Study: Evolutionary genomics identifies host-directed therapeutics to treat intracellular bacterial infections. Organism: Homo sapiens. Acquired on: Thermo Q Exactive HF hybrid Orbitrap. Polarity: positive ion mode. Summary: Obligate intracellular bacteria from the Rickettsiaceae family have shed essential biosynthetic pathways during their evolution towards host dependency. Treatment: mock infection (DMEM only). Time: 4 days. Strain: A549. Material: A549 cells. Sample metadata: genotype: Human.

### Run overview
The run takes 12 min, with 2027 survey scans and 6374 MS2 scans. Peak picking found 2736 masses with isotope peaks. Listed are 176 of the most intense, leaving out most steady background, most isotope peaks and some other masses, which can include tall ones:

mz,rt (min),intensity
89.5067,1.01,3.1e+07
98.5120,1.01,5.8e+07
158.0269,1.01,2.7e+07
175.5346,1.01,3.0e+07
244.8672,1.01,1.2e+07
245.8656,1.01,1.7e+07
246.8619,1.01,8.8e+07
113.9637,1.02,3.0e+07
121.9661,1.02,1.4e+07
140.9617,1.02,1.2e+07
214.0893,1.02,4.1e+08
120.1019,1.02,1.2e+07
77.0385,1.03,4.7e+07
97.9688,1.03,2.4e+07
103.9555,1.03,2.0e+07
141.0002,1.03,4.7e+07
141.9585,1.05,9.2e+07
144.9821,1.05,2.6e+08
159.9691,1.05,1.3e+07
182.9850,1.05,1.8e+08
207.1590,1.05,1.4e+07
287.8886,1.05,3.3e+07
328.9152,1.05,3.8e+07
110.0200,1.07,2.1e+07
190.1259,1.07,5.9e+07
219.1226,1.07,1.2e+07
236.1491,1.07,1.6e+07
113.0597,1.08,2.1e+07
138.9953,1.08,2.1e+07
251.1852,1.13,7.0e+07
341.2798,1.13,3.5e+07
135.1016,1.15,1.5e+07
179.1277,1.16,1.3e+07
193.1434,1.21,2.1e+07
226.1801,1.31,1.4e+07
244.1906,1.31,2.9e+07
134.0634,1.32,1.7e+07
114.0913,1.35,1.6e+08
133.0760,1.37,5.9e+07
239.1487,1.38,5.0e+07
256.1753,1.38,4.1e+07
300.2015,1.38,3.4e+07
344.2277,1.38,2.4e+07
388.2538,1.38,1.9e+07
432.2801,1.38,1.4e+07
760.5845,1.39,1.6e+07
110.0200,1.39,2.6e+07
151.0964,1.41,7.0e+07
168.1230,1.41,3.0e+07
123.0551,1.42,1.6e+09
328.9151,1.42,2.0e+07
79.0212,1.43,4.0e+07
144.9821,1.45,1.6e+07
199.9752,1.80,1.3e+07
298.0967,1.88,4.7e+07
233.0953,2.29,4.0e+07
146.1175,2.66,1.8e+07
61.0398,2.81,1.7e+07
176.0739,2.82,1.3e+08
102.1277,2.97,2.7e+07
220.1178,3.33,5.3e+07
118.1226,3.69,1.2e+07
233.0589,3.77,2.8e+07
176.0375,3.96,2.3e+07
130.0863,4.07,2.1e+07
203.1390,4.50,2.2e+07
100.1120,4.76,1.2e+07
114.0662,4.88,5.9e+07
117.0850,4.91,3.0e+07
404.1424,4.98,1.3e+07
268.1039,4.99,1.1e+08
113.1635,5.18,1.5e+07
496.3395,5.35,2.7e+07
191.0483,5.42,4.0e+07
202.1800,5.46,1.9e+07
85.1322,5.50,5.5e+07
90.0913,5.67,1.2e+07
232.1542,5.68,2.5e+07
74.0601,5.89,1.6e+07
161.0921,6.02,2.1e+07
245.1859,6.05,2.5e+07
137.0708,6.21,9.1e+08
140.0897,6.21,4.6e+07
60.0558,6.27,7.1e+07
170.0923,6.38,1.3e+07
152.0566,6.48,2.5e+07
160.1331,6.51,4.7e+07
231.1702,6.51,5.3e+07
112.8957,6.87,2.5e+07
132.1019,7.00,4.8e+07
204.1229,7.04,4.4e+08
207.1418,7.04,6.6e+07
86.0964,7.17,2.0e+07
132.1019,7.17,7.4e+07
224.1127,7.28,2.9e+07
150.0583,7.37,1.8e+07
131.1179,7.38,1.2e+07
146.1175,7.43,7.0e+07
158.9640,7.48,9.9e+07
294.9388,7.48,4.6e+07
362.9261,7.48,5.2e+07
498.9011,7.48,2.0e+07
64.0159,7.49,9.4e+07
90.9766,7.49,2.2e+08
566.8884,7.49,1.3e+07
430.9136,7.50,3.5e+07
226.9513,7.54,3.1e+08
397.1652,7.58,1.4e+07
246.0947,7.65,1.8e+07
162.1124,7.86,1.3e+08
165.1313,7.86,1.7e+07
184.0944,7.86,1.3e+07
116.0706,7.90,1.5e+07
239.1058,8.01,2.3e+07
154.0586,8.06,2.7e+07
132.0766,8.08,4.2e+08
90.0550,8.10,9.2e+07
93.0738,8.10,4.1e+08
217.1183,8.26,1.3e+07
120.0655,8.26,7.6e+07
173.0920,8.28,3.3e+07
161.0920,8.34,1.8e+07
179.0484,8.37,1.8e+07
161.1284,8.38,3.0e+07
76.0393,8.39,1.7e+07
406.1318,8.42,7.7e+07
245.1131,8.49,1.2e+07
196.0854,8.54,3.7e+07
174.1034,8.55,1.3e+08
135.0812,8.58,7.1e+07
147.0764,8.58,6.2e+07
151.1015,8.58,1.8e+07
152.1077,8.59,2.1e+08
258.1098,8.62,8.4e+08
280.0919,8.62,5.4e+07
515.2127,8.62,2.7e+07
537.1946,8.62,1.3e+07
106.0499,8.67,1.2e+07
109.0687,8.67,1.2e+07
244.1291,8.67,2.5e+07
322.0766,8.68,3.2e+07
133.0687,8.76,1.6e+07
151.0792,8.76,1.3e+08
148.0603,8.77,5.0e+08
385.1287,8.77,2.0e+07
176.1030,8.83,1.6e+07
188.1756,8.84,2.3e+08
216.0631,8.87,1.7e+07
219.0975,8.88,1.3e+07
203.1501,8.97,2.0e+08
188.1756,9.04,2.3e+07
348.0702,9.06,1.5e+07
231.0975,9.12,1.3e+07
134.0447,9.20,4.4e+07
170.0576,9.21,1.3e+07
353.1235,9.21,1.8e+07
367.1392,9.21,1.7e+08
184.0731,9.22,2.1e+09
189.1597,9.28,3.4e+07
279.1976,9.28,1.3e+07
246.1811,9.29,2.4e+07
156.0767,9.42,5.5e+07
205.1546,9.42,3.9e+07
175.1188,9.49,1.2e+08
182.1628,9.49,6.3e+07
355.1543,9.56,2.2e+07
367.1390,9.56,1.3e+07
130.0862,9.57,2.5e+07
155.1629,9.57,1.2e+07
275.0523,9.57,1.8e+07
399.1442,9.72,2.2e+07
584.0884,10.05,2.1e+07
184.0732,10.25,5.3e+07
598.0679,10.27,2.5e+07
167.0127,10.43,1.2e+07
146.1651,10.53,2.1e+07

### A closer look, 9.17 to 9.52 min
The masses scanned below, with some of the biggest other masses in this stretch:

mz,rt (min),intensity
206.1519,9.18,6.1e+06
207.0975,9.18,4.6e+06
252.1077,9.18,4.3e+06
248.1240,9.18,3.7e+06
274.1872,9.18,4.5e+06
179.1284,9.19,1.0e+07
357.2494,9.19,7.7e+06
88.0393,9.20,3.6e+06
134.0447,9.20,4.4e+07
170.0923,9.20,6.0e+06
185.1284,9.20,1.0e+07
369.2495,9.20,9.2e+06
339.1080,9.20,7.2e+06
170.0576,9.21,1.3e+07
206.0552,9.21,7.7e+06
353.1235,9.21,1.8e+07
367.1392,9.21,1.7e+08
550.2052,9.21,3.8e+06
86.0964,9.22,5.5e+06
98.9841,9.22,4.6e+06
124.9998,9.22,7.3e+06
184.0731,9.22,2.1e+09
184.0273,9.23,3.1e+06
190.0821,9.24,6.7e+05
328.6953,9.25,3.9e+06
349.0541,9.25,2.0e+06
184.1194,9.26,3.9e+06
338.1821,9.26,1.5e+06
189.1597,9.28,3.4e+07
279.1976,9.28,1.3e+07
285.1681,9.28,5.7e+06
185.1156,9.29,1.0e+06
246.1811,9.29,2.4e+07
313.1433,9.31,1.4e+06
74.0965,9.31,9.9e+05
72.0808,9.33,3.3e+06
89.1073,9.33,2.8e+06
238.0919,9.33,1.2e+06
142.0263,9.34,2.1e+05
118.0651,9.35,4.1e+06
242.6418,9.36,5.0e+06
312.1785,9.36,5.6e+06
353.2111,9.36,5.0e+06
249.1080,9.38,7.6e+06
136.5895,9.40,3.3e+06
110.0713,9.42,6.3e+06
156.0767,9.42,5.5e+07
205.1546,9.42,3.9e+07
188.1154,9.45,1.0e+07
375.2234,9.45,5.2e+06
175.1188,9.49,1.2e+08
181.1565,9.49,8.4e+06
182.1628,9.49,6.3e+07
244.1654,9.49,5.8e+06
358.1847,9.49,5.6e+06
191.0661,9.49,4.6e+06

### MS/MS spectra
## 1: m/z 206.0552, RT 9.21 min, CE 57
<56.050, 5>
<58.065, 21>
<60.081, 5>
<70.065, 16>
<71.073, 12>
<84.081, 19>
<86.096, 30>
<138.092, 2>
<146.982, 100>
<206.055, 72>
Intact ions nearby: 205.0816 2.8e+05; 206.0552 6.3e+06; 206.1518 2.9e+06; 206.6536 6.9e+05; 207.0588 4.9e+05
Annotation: Likely Phosphocholine, C[N+](C)(C)CCOP(=O)([O-])O (C5H14NO4P, [M+Na]+).
Structure candidates for C5H14NO4P [M+Na]+, most likely first:
- Phosphocholine, C[N+](C)(C)CCOP(=O)([O-])O: 71%
- not listed: 29%
Peak assignments:
- 56.050 C3H6N+
- 58.065 C3H8N+ dimethyliminium
- 60.081 C3H10N+ protonated trimethylamine
- 70.065 C4H8N+
- 84.081 C5H10N+
- 86.096 C5H12N+
- 146.982 C2H5NaO4P+
- 206.055 C5H14NNaO4P+ (precursor)

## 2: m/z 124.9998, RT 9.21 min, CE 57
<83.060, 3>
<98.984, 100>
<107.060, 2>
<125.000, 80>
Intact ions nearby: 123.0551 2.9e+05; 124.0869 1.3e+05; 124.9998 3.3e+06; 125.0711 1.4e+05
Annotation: Composition C2H6O4P+; not identified further. Possibly formed in the source.
Peak assignments:
- 98.984 H4O4P+
- 125.000 C2H6O4P+ (precursor)

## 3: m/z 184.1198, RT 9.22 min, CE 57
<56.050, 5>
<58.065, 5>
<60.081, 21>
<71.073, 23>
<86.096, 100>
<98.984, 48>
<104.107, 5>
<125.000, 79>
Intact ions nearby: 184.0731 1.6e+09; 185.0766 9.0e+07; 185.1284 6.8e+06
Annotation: By mass alone: 104.107 C5H14NO+, 60.081 C3H10N+. The spectrum may be mixed.

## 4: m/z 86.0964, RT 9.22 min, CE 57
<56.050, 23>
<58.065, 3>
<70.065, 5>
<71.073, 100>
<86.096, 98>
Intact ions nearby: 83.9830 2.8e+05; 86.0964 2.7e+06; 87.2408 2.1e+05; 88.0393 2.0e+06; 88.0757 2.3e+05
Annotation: Composition C5H12N+; not identified further. A better scan would help confirm this.
Peak assignments:
- 56.050 C3H6N+
- 70.065 C4H8N+
- 86.096 C5H12N+ (precursor)

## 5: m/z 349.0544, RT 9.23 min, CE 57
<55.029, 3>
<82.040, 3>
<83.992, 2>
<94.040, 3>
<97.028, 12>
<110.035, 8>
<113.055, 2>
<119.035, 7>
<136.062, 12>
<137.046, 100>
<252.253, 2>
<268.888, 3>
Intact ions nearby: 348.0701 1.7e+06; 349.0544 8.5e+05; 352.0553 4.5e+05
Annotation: Neutral formula C10H13N4O8P ([M+H]+); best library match Inosine-5'-monophosphate, SMILES O=c1nc[nH]c2c1ncn2C1OC(COP(=O)(O)O)C(O)C1O.
Peak assignments:
- 82.040 C3H4N3+
- 94.040 C4H4N3+
- 97.028 C5H5O2+
- 110.035 C4H4N3O+
- 119.035 C5H3N4+
- 137.046 C5H5N4O+

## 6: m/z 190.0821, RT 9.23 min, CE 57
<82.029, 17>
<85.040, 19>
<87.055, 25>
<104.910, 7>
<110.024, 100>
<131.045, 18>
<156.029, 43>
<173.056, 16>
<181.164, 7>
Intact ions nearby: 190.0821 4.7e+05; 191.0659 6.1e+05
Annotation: [M+H]+ of C6H11N3O4; a weak lead is Asn-Gly, NC(=O)CC(N)C(=O)NCC(=O)O or something close to it.
Peak assignments:
- 82.029 C4H4NO+
- 85.040 C3H5N2O+
- 87.055 C3H7N2O+
- 110.024 C5H4NO2+
- 131.045 C4H7N2O3+
- 173.056 C6H9N2O4+

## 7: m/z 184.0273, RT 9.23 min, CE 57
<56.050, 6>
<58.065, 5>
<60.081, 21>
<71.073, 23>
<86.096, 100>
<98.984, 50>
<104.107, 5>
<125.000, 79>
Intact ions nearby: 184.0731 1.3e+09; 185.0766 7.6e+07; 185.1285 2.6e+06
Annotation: By mass alone: 60.081 C3H10N+, 56.050 C3H6N+. The spectrum may be mixed.

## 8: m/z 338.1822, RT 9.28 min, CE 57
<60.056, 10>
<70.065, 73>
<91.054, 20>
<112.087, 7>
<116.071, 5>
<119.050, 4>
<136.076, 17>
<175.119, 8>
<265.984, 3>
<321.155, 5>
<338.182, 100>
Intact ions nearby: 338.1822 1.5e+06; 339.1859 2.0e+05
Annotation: [M+H]+ of C15H23N5O4; a weak lead is Arginyltyrosine, N=C(N)NCCCC(N)C(=O)NC(Cc1ccc(O)cc1)C(=O)O or something close to it.
Structure candidates for C15H23N5O4 [M+H]+, most likely first:
- Arginyltyrosine, N=C(N)NCCCC(N)C(=O)NC(Cc1ccc(O)cc1)C(=O)O: 25%
- Kyotorphin, N=C(N)NCCCC(NC(=O)C(N)Cc1ccc(O)cc1)C(=O)O: 10%
- not listed: 65%
Peak assignments:
- 70.065 C4H8N+
- 91.054 C7H7+
- 112.087 C5H10N3+
- 116.071 C5H10NO2+
- 119.050 C8H7O+
- 136.076 C8H10NO+
- 175.119 C6H15N4O2+
- 321.155 C15H21N4O4+
- 338.182 C15H24N5O4+ (precursor)

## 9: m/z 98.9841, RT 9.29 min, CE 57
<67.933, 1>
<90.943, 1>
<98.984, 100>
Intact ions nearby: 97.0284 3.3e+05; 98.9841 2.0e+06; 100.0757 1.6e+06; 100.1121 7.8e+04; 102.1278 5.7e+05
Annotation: Appears at about the same time as scan 2, which has this ion among its fragments, so it may be a piece formed before the scan. Going by this scan only: Composition H4O4P+; not identified further. Possibly formed in the source.

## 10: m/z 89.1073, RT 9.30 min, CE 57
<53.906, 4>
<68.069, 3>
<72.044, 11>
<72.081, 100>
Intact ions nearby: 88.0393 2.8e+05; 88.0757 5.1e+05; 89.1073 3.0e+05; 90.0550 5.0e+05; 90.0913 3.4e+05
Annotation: Ion C4H13N2+, likely [M+H]+ of C4H12N2; structure open.
Structure candidates for C4H12N2 [M+H]+, most likely first:
- Putrescine, NCCCCN: 14%
- 1,1-Dimethylethylenediamine, CN(C)CCN: 5%
- N-Ethylethylenediamine, CCNCCN: 4%
- 3-aminopropyl(methanidyl)azanium, [CH2-][NH2+]CCCN: 4%
- not listed: 73%
Peak assignments:
- 72.081 C4H10N+

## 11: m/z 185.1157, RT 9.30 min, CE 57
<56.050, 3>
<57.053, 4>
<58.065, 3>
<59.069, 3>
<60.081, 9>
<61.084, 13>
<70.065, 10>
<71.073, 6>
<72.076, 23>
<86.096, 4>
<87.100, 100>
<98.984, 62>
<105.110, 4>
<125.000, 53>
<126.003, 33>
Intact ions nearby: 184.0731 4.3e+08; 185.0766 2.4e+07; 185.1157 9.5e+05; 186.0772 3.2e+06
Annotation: By mass alone: 60.081 C3H10N+. The spectrum may be mixed.

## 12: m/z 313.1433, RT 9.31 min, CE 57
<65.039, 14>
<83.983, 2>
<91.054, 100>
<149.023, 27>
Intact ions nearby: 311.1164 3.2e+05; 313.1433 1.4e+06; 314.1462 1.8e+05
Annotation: [M+H]+ of C19H20O4; probably Benzyl butyl phthalate, CCCCOC(=O)c1ccccc1C(=O)OCc1ccccc1 or a near isomer.
Peak assignments:
- 65.039 C5H5+
- 91.054 C7H7+
- 149.023 C8H5O3+

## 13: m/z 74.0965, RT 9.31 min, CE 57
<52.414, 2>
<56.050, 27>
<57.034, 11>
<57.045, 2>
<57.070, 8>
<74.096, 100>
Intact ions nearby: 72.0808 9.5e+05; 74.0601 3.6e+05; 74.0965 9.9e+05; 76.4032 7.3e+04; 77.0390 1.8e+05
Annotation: Best ion formula, uncertain: C4H12N+.

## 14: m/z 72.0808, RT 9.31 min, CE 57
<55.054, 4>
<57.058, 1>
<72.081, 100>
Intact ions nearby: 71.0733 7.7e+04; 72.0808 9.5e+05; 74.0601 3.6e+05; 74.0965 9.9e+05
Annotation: Comes out with scan 10, and together they fit one molecule, C4H12N2, as [M+H]+ there and [M+H-NH3]+ here. The ion is then C4H10N+.
Peak assignments:
- 55.054 C4H7+
- 72.081 C4H10N+ (precursor)

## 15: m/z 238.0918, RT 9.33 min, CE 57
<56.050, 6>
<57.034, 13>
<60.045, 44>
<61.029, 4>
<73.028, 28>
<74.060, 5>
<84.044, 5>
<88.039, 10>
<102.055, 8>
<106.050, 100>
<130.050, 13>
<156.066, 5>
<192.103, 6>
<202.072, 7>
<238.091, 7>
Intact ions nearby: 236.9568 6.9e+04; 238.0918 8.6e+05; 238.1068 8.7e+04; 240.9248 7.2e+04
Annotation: Composition C8H16NO7+; not identified further.
Peak assignments:
- 56.050 C3H6N+
- 57.034 C3H5O+
- 60.045 C2H6NO+
- 73.028 C3H5O2+
- 74.060 C3H8NO+
- 84.044 C4H6NO+
- 88.039 C3H6NO2+
- 102.055 C4H8NO2+
- 106.050 C3H8NO3+
- 130.050 C5H8NO3+
- 156.066 C7H10NO3+
- 202.072 C8H12NO5+
- 238.091 C8H16NO7+ (precursor)

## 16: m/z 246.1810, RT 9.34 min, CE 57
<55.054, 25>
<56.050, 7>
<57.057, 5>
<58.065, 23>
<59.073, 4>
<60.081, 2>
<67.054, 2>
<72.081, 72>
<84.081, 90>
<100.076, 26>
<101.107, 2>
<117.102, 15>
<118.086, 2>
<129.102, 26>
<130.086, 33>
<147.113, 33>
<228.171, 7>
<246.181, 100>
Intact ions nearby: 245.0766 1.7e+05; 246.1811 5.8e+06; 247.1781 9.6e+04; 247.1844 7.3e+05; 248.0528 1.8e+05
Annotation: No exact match. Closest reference: Lysyl-Isoleucine, CCC(C)C(NC(=O)C(N)CCCCN)C(=O)O ([M+H]+ 260.1969), shifted by -14.0157 (-CH2). Formula C11H23N3O3, [M+H]+. Treat the relationship as a lead only.
Peak assignments:
- 55.054 C4H7+
- 56.050 C3H6N+
- 58.065 C3H8N+
- 72.081 C4H10N+
- 84.081 C5H10N+
- 100.076 C5H10NO+
- 101.107 C5H13N2+
- 118.086 C5H12NO2+
- 129.102 C6H13N2O+
- 130.086 C6H12NO2+
- 147.113 C6H15N2O2+
- 228.171 C11H22N3O2+
- 246.181 C11H24N3O3+ (precursor)

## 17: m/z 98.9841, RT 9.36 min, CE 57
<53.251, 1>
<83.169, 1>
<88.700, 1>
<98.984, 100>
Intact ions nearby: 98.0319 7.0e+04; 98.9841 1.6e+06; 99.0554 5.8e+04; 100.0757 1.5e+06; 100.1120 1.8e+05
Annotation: Appears at about the same time as scan 2, which has this ion among its fragments, so it may be a piece formed before the scan. From this scan alone: Composition H4O4P+; not identified further. Possibly formed in the source.

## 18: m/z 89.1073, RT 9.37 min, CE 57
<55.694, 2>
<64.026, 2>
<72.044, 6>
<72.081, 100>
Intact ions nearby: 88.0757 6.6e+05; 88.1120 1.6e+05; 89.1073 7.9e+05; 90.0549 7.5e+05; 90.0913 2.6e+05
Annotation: Ion C4H13N2+, likely [M+H]+ of C4H12N2; structure open. Likely class: Organonitrogen compounds.
Structure candidates for C4H12N2 [M+H]+, most likely first:
- Putrescine, NCCCCN: 14%
- 1,1-Dimethylethylenediamine, CN(C)CCN: 4%
- N'-methylpropane-1,3-diamine, CNCCCN: 3%
- N-Ethylethylenediamine, CCNCCN: 3%
- not listed: 76%
Peak assignments:
- 72.081 C4H10N+

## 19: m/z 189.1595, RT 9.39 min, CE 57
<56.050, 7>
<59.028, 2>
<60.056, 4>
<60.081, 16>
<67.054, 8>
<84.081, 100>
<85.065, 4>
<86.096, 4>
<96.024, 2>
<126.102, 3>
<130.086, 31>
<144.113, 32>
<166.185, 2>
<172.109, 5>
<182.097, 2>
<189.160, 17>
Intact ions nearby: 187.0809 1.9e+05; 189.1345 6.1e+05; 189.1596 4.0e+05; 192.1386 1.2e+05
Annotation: Composition C9H21N2O2+; not identified further.
Peak assignments:
- 56.050 C3H6N+
- 60.081 C3H10N+
- 67.054 C5H7+
- 84.081 C5H10N+
- 86.096 C5H12N+
- 130.086 C6H12NO2+
- 189.160 C9H21N2O2+ (precursor)

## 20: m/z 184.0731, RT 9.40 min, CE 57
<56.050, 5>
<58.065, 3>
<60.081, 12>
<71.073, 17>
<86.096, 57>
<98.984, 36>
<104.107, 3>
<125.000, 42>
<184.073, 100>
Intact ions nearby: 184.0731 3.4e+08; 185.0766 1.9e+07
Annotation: Elutes with scan 1, and the two masses fit one molecule, C5H14NO4P, as [M+Na]+ there and [M+H]+ here. That would make the ion C5H15NO4P+.
Peak assignments:
- 56.050 C3H6N+
- 58.065 C3H8N+
- 60.081 C3H10N+
- 86.096 C5H12N+
- 98.984 H4O4P+
- 104.107 C5H14NO+
- 125.000 C2H6O4P+
- 184.073 C5H15NO4P+ (precursor)

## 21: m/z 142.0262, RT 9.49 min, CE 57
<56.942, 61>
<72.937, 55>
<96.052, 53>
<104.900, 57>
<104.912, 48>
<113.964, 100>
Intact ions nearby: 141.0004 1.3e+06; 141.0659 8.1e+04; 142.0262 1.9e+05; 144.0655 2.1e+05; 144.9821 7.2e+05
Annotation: Likely inorganic or metal-containing ion.

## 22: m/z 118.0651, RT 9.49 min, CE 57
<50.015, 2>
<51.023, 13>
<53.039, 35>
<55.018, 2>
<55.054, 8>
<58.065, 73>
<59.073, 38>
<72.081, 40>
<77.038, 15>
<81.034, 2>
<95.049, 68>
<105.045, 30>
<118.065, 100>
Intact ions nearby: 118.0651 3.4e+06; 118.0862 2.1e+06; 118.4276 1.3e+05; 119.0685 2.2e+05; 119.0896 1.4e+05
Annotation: Composition C8H8N+; not identified further.

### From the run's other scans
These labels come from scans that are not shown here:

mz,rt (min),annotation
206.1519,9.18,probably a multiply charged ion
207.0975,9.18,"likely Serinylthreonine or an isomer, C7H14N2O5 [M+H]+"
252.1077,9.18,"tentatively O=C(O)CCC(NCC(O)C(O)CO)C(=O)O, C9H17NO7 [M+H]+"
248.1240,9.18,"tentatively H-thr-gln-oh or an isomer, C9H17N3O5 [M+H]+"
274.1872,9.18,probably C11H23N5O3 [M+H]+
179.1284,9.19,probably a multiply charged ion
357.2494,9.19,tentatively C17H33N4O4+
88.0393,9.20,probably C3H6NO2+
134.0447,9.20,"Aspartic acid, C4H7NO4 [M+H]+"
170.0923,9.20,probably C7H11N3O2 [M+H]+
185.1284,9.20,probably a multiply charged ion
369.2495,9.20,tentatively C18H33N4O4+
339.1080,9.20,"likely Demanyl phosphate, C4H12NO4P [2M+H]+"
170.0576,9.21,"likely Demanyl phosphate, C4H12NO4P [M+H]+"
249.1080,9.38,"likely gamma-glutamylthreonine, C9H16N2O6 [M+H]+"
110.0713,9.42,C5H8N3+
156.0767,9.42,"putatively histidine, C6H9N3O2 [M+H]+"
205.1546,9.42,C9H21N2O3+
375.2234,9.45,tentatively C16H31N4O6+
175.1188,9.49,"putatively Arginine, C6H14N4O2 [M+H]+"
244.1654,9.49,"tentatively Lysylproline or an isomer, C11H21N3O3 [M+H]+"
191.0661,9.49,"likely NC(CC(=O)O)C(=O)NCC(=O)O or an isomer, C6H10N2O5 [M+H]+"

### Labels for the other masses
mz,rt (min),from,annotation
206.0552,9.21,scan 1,"likely Phosphocholine, C5H14NO4P [M+Na]+"
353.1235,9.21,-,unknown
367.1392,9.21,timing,probably [2M+H]+ of the molecule that gives 206.0552 (likely Phosphocholine)
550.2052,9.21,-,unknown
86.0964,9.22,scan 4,probably C5H12N+
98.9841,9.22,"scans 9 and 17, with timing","H4O4P+, probably an in-source fragment of the molecule that gives 124.9998 (C2H6O4P+)"
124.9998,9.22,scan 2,C2H6O4P+
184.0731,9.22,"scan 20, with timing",probably [M+H]+ of the molecule that gives 206.0552 (likely Phosphocholine)
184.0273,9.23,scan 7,unknown
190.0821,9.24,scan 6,"tentatively Asn-Gly or an isomer, C6H11N3O4 [M+H]+"
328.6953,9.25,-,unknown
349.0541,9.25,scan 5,"putatively Inosine-5'-monophosphate, C10H13N4O8P [M+H]+"
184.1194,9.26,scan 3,unknown
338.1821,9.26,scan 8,"tentatively Arginyltyrosine or an isomer, C15H23N5O4 [M+H]+"
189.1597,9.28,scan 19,C9H21N2O2+
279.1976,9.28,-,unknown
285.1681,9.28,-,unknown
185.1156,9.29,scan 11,unknown
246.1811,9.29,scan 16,probably C11H23N3O3 [M+H]+
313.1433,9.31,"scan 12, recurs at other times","likely Benzyl butyl phthalate or an isomer, C19H20O4 [M+H]+, usually a lab contaminant (perhaps background, or a peak's tail)"
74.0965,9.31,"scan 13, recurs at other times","tentatively C4H12N+ (perhaps background, or a peak's tail)"
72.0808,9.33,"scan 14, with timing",probably [M+H-NH3]+ of the molecule that gives 89.1073 (C4H12N2)
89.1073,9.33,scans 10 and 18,probably C4H12N2 [M+H]+
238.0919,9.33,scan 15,C8H16NO7+
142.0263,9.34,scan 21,probably an inorganic or metal-containing ion
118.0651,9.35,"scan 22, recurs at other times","probably C8H8N+ (perhaps background, or a peak's tail)"
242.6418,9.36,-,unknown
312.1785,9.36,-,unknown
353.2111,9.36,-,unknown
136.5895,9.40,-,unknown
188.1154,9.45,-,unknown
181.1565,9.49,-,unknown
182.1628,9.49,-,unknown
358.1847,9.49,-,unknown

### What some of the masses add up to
- At 9.21 min, 3 masses probably come from one molecule, likely Phosphocholine (C5H14NO4P): 206.0552 [M+Na]+, 184.0731 [M+H]+ and 367.1392 [2M+H]+.
- At 9.33 min, 2 masses probably come from one molecule, C4H12N2: 89.1073 [M+H]+ and 72.0808 [M+H-NH3]+.